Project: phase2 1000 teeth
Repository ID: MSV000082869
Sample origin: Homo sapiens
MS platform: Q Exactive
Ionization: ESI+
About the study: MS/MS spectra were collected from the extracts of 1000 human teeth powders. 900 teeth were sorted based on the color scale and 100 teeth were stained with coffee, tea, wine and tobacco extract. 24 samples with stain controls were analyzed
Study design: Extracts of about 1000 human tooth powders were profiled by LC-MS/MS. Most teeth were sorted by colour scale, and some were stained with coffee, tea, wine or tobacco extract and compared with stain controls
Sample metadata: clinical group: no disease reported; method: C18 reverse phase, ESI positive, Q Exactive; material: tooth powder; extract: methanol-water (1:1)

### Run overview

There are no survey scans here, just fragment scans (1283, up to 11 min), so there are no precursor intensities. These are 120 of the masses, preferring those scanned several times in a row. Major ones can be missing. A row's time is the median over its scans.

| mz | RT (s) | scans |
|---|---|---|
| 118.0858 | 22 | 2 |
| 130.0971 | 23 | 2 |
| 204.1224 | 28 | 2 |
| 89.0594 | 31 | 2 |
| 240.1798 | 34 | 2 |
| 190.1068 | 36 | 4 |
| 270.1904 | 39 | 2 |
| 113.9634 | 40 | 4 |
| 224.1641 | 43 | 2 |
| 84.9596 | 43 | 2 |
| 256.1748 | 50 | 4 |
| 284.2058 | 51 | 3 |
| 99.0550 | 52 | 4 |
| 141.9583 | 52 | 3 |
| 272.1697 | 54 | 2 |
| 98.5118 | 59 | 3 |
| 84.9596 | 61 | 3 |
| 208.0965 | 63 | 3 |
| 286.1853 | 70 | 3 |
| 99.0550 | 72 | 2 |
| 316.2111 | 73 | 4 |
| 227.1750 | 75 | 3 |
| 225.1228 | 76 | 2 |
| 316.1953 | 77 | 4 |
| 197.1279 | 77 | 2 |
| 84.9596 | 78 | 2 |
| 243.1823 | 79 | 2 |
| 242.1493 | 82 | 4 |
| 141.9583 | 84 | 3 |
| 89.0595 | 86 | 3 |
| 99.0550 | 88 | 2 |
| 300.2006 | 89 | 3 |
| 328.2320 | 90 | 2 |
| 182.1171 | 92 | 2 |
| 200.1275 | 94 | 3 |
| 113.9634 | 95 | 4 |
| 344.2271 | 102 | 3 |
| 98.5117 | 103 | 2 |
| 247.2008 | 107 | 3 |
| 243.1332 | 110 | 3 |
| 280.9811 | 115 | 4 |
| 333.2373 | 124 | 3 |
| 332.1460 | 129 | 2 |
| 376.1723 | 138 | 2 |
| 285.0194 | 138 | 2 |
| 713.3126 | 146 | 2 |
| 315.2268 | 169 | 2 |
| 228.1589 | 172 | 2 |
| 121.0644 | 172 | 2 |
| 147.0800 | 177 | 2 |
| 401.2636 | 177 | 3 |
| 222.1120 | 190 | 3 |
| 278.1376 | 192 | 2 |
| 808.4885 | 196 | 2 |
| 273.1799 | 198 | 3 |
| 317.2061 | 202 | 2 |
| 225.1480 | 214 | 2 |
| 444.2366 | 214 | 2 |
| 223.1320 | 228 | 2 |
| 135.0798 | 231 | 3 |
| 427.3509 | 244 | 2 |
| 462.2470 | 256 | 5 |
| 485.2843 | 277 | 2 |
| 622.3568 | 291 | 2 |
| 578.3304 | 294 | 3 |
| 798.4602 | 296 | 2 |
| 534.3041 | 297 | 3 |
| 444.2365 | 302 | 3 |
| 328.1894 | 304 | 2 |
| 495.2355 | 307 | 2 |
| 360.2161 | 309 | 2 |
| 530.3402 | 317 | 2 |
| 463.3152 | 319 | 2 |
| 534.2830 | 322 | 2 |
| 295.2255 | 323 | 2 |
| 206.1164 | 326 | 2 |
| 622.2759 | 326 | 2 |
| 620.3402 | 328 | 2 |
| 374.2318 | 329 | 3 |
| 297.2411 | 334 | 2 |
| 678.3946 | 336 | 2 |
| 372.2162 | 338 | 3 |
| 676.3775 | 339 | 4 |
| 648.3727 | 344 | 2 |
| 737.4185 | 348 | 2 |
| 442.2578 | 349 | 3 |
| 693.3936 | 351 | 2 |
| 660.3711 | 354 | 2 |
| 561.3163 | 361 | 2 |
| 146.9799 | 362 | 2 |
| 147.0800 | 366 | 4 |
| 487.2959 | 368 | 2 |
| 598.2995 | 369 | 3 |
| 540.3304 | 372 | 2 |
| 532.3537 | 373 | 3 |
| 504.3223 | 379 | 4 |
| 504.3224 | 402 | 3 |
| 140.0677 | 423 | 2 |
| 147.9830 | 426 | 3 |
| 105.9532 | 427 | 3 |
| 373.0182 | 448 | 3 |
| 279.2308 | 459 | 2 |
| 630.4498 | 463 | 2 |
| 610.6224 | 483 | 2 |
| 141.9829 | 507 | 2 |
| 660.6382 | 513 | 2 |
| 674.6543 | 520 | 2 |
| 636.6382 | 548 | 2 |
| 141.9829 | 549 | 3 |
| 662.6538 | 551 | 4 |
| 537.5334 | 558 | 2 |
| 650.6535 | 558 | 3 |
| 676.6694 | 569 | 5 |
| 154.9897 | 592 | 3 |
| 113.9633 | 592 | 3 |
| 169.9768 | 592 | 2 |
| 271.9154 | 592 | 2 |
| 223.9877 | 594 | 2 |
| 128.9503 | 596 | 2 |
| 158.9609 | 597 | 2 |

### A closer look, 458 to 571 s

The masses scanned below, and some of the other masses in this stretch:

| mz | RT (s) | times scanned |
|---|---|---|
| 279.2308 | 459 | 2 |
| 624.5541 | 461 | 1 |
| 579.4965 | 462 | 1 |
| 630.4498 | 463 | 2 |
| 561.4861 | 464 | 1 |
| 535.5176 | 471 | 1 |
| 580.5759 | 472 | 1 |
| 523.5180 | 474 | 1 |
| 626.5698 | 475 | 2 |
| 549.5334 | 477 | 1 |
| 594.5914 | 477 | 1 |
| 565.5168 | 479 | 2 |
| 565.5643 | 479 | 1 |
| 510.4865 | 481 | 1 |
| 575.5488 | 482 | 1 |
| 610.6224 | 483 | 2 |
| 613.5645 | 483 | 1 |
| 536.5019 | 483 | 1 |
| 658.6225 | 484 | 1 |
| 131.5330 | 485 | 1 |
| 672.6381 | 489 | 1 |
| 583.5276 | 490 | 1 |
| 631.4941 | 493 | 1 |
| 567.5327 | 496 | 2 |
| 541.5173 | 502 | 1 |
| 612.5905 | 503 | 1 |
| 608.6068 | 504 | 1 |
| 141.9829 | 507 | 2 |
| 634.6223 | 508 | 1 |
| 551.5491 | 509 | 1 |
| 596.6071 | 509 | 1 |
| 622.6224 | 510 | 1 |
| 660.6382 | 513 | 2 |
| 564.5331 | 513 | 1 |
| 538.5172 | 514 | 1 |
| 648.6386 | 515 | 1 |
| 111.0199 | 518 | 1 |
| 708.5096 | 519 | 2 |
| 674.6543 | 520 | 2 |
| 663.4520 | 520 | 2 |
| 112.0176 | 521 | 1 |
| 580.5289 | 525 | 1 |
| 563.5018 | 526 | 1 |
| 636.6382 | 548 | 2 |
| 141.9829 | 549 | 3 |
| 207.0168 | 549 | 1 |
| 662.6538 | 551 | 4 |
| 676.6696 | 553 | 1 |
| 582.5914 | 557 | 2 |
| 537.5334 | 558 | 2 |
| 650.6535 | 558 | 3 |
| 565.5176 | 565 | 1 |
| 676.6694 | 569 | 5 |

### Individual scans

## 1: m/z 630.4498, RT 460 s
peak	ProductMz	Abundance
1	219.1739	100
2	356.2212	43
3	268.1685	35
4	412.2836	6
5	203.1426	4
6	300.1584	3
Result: C41H60NO4+; most likely C41H59NO4 as [M+H]+. No structure assigned. Class: Benzene and substituted derivatives.
Peaks:
203.1426 C14H19O+
219.1739 C15H23O+
268.1685 C18H22NO+
356.2212 C22H30NO3+
412.2836 C26H38NO3+

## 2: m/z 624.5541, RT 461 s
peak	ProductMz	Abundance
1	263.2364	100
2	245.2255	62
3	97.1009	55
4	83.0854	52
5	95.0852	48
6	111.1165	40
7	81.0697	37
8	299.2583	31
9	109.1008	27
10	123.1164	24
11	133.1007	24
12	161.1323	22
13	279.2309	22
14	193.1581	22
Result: C38H74NO5+; most likely C38H70O5 as [M+NH4]+. No structure assigned.
Structure candidates for C38H70O5 [M+NH4]+, most likely first:
CCCCCCC(O)CC=CCCCCCCCC(=O)OC(CC=CCCCCCCCC(=O)OCC)CCCCCC (in silico): 0.06
12-(14-hydroxyicos-11-enoyloxy)octadec-9-enoic acid, CCCCCCC(O)CC=CCCCCCCCCCC(=O)OC(CC=CCCCCCCCC(=O)O)CCCCCC: 0.06
not listed: 0.88
Peaks:
81.0697 C6H9+
83.0854 C6H11+
95.0852 C7H11+
97.1009 C7H13+
109.1008 C8H13+
111.1165 C8H15+
123.1164 C9H15+
133.1007 C10H13+
161.1323 C12H17+
193.1581 C13H21O+
245.2255 C18H29+
263.2364 C18H31O+
279.2309 C18H31O2+
299.2583 C18H35O3+

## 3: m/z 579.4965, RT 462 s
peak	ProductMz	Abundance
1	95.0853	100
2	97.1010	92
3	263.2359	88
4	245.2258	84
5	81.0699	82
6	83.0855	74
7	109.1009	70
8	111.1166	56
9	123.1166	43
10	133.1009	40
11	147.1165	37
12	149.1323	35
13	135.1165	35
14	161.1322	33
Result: Tentative composition C36H67O5+.
Peaks:
81.0699 C6H9+
83.0855 C6H11+
95.0853 C7H11+
97.1010 C7H13+
109.1009 C8H13+
111.1166 C8H15+
123.1166 C9H15+
133.1009 C10H13+
135.1165 C10H15+
147.1165 C11H15+
149.1323 C11H17+
161.1322 C12H17+
245.2258 C18H29+
263.2359 C18H31O+

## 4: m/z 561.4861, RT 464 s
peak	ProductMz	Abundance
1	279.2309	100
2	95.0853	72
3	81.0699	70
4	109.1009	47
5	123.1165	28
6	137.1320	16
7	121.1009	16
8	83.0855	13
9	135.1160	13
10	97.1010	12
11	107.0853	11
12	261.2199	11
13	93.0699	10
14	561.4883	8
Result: Composition C36H65O4+; not identified further.
Peaks:
81.0699 C6H9+
83.0855 C6H11+
93.0699 C7H9+
95.0853 C7H11+
97.1010 C7H13+
107.0853 C8H11+
109.1009 C8H13+
121.1009 C9H13+
123.1165 C9H15+
135.1160 C10H15+
137.1320 C10H17+
261.2199 C18H29O+
279.2309 C18H31O2+
561.4883 C36H65O4+ (precursor)

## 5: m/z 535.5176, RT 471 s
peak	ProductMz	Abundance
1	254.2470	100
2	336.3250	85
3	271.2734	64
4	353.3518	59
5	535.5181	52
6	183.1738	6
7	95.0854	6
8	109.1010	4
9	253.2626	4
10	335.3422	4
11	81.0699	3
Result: Composition C34H67N2O2+; not identified further.
Peaks:
95.0854 C7H11+
109.1010 C8H13+
183.1738 C12H23O+
254.2470 C16H32NO+
271.2734 C16H35N2O+
336.3250 C22H42NO+
353.3518 C22H45N2O+
535.5181 C34H67N2O2+ (precursor)

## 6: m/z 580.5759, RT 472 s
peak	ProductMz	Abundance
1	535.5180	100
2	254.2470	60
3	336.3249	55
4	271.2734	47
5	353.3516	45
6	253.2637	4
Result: Tentative composition C36H74N3O2+.
Peaks:
254.2470 C16H32NO+
271.2734 C16H35N2O+
336.3249 C22H42NO+
353.3516 C22H45N2O+
535.5180 C34H67N2O2+ loss of C2H7N

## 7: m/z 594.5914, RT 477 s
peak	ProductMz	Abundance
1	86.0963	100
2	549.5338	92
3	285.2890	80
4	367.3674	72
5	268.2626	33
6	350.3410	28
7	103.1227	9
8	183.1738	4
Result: Losses from the precursor: C2H7N to 549.5338. Tentative formulas, best first: C37H76N3O2+, score 0.58. If C37H76N3O2+: fragments: 549.5338 C35H69N2O2+, 367.3674 C23H47N2O+, 350.3410 C23H44NO+, 285.2890 C17H37N2O+, 268.2626 C17H34NO+, 183.1738 C12H23O+, 103.1227 C5H15N2+, 86.0963 C5H12N+. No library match.

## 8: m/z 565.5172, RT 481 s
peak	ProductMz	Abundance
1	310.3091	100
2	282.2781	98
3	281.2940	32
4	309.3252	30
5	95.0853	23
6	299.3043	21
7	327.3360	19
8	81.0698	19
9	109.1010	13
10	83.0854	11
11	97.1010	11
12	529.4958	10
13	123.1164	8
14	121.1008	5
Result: Tentative composition C36H69O4+. A better scan would help confirm this. Much of the strong signal is not assigned to this ion.

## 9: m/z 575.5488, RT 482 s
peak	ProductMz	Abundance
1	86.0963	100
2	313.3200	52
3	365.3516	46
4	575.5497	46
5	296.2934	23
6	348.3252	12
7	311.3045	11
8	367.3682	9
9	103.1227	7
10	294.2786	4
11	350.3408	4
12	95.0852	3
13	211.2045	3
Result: C37H71N2O2+; most likely C37H70N2O2 as [M+H]+. No structure assigned.
Structure candidates for C37H70N2O2 [M+H]+, most likely first:
CCCCCC=CCC=CCCCCCCCC(=O)NCCCCCNC(=O)CCCCCCCCCCCCC (in silico): 0.20
not listed: 0.80
Peaks:
86.0963 C5H12N+
103.1227 C5H15N2+
294.2786 C19H36NO+
296.2934 C19H38NO+
311.3045 C19H39N2O+
313.3200 C19H41N2O+
348.3252 C23H42NO+
365.3516 C23H45N2O+
367.3682 C23H47N2O+
575.5497 C37H71N2O2+ (precursor)

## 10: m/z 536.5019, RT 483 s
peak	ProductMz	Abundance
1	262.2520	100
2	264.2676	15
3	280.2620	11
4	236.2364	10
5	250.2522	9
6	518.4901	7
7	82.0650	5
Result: Tentatively the lipid Cer 34:2;O2 (C34H65NO3, [M+H]+).
Peaks:
82.0650 C5H8N+
236.2364 C16H30N+
250.2522 C17H32N+
262.2520 C18H32N+
264.2676 C18H34N+
280.2620 C18H34NO+
518.4901 C34H64NO2+ loss of H2O

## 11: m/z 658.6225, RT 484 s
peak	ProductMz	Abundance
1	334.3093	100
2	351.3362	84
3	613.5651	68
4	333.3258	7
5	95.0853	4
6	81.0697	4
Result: Tentative composition C42H80N3O2+.
Peaks:
95.0853 C7H11+
333.3258 C22H41N2+
334.3093 C22H40NO+
351.3362 C22H43N2O+
613.5651 C40H73N2O2+ loss of C2H7N

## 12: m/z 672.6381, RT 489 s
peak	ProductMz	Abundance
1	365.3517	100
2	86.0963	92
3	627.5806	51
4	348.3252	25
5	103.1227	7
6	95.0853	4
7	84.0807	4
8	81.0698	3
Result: Tentative composition C43H82N3O2+.
Peaks:
84.0807 C5H10N+
86.0963 C5H12N+
95.0853 C7H11+
103.1227 C5H15N2+
348.3252 C23H42NO+
365.3517 C23H45N2O+
627.5806 C41H75N2O2+ loss of C2H7N

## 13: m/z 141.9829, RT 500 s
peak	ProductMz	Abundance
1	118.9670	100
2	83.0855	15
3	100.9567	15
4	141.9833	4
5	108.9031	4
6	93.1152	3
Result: Reads as inorganic or metal-containing ion.

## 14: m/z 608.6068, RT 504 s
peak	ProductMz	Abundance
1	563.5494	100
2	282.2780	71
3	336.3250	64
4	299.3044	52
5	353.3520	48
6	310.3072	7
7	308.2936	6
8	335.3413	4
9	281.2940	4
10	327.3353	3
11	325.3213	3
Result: Losses from the precursor: C2H7N to 563.5494. Tentative formulas, best first: C38H78N3O2+, score 0.54. If C38H78N3O2+: fragments: 563.5494 C36H71N2O2+, 353.3520 C22H45N2O+, 336.3250 C22H42NO+, 335.3413 C22H43N2+, 308.2936 C20H38NO+, 299.3044 C18H39N2O+, 282.2780 C18H36NO+. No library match.

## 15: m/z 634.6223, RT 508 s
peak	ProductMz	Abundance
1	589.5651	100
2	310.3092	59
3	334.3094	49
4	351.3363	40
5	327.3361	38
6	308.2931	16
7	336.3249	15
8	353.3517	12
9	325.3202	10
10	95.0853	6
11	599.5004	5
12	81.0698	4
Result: Losses from the precursor: C2H7N to 589.5651. By mass alone: 95.0853 C7H11+. Tentative formulas, best first: C40H80N3O2+, score 0.11. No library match.

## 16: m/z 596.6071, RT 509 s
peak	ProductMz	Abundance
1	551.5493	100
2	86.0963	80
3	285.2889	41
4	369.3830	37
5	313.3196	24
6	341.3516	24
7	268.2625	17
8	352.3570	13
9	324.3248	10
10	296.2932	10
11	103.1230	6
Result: Losses from the precursor: C2H7N to 551.5493. Tentative formulas, best first: C37H78N3O2+, score 0.51. If right, neutral C37H77N3O2, [M+H]+. If C37H78N3O2+: peaks explained: 551.5493 C35H71N2O2+, 369.3830 C23H49N2O+, 352.3570 C23H46NO+, 341.3516 C21H45N2O+, 324.3248 C21H42NO+, 313.3196 C19H41N2O+, 296.2932 C19H38NO+, 285.2889 C17H37N2O+, 268.2625 C17H34NO+, 103.1230 C5H15N2+, 86.0963 C5H12N+. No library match.

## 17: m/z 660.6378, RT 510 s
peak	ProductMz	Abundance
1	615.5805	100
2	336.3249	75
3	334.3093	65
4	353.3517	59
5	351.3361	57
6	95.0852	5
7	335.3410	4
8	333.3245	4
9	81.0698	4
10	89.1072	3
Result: Tentative composition C42H82N3O2+.
Peaks:
95.0852 C7H11+
333.3245 C22H41N2+
334.3093 C22H40NO+
335.3410 C22H43N2+
336.3249 C22H42NO+
351.3361 C22H43N2O+
353.3517 C22H45N2O+
615.5805 C40H75N2O2+ loss of C2H7N

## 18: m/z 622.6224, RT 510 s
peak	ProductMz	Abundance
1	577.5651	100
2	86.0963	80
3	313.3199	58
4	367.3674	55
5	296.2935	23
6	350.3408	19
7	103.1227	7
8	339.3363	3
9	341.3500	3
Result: Losses from the precursor: C2H7N to 577.5651. Tentative formulas, best first: C39H80N3O2+, score 0.56. If right, neutral C39H79N3O2, [M+H]+. If C39H80N3O2+: assigned ions: 577.5651 C37H73N2O2+, 367.3674 C23H47N2O+, 350.3408 C23H44NO+, 313.3199 C19H41N2O+, 296.2935 C19H38NO+, 103.1227 C5H15N2+, 86.0963 C5H12N+. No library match.

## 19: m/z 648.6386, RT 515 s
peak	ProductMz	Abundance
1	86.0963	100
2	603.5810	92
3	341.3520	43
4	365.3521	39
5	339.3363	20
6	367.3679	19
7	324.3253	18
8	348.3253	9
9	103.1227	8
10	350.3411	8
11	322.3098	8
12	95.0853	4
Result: Losses from the precursor: C2H7N to 603.5810. By mass alone: 103.1227 C5H15N2+, 86.0963 C5H12N+. Tentative formulas, best first: C41H82N3O2+, score 0.26. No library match.

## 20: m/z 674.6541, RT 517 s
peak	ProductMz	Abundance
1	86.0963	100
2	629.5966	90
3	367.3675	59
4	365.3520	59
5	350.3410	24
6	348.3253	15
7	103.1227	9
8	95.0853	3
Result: Tentative composition C43H84N3O2+.
Peaks:
86.0963 C5H12N+
103.1227 C5H15N2+
348.3253 C23H42NO+
350.3410 C23H44NO+
365.3520 C23H45N2O+
367.3675 C23H47N2O+
629.5966 C41H77N2O2+ loss of C2H7N

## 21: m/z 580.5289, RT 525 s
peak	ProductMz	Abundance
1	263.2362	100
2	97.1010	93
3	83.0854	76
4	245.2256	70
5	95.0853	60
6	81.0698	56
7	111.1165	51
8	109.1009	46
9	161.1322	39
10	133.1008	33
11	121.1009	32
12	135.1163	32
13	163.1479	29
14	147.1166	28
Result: C36H70NO4+; most likely C36H66O4 as [M+NH4]+. No structure assigned.
Structure candidates for C36H66O4 [M+NH4]+, most likely first:
Ricinoleic acid-C18:1, CCCCCCCCC=CCCCCCCCC(=O)OC(CC=CCCCCCCCC(=O)O)CCCCCC: 0.08
FAHFA 36:2, CCCCCCCCC=CCCCCCCCC(=O)OC(C=CCCCCCCCC)CCCCCCC(=O)O: 0.04
not listed: 0.88
Peaks:
81.0698 C6H9+
83.0854 C6H11+
95.0853 C7H11+
97.1010 C7H13+
109.1009 C8H13+
111.1165 C8H15+
121.1009 C9H13+
133.1008 C10H13+
135.1163 C10H15+
147.1166 C11H15+
161.1322 C12H17+
163.1479 C12H19+
245.2256 C18H29+
263.2362 C18H31O+

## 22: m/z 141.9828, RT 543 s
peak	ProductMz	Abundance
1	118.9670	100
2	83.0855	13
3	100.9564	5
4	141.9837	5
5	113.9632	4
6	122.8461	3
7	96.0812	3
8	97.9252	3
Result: Reads as inorganic or metal-containing ion.

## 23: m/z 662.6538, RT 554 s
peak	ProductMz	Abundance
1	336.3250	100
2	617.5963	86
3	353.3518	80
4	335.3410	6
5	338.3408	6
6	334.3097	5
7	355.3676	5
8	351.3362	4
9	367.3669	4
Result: Tentative composition C42H84N3O2+.
Peaks:
334.3097 C22H40NO+
335.3410 C22H43N2+
336.3250 C22H42NO+
338.3408 C22H44NO+
351.3362 C22H43N2O+
353.3518 C22H45N2O+
355.3676 C22H47N2O+
617.5963 C40H77N2O2+ loss of C2H7N

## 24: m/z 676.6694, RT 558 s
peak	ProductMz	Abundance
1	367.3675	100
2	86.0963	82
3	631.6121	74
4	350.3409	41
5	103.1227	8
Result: Losses from the precursor: C2H7N to 631.6121. By mass alone: 103.1227 C5H15N2+, 86.0963 C5H12N+. Tentative formulas, best first: C43H86N3O2+, score 0.40. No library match.

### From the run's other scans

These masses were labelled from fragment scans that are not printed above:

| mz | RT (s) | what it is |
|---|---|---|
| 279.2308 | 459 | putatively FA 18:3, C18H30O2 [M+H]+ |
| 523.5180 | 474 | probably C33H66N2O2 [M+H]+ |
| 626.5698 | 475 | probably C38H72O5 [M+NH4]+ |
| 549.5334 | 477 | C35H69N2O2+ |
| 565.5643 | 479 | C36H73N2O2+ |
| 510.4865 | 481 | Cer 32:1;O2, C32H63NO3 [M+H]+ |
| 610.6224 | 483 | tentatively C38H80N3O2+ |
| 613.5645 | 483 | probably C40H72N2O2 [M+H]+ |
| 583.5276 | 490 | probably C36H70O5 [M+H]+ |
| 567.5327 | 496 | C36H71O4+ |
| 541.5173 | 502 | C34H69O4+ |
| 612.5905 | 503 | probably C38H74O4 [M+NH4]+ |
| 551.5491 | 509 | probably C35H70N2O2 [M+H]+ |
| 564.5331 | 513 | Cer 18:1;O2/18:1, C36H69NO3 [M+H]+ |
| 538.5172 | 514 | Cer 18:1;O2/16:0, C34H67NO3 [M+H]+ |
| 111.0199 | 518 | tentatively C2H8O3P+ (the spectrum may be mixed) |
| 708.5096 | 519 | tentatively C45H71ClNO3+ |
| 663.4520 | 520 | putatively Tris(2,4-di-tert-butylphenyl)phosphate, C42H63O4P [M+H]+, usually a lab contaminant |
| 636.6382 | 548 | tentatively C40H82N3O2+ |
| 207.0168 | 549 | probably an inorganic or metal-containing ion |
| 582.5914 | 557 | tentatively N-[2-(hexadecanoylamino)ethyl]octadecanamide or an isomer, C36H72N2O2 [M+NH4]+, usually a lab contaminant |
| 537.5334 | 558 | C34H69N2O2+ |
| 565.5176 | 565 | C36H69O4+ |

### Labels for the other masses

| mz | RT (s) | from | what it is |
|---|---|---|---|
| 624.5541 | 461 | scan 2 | probably C38H70O5 [M+NH4]+ |
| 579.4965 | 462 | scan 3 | tentatively C36H67O5+ |
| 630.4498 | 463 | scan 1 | probably C41H59NO4 [M+H]+ |
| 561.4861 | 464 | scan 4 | C36H65O4+ |
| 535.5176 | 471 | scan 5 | C34H67N2O2+ |
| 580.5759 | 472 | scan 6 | tentatively C36H74N3O2+ |
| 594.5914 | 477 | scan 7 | unknown |
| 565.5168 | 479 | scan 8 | tentatively C36H69O4+ (the spectrum may be mixed) |
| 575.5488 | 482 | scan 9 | probably C37H70N2O2 [M+H]+ |
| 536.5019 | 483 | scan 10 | tentatively Cer 34:2;O2, C34H65NO3 [M+H]+ |
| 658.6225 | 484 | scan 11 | tentatively C42H80N3O2+ |
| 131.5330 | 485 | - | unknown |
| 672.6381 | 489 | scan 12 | tentatively C43H82N3O2+ |
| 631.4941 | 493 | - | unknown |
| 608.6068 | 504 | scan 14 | unknown |
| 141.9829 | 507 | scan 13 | probably an inorganic or metal-containing ion |
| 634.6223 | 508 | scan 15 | unknown |
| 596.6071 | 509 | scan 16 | unknown |
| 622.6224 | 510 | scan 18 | unknown |
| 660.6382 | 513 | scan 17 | tentatively C42H82N3O2+ |
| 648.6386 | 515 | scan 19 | unknown |
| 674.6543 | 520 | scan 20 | tentatively C43H84N3O2+ |
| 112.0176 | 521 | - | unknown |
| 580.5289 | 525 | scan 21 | probably C36H66O4 [M+NH4]+ |
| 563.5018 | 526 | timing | probably [M+H]+ of the molecule that gives 580.5289 (C36H66O4) |
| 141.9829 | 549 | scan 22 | probably an inorganic or metal-containing ion |
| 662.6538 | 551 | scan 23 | tentatively C42H84N3O2+ |
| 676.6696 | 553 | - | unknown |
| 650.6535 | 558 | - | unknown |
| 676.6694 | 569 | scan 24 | unknown |

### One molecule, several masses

- At 525 s, 2 masses probably come from one molecule, C36H66O4: 580.5289 [M+NH4]+ and 563.5018 [M+H]+.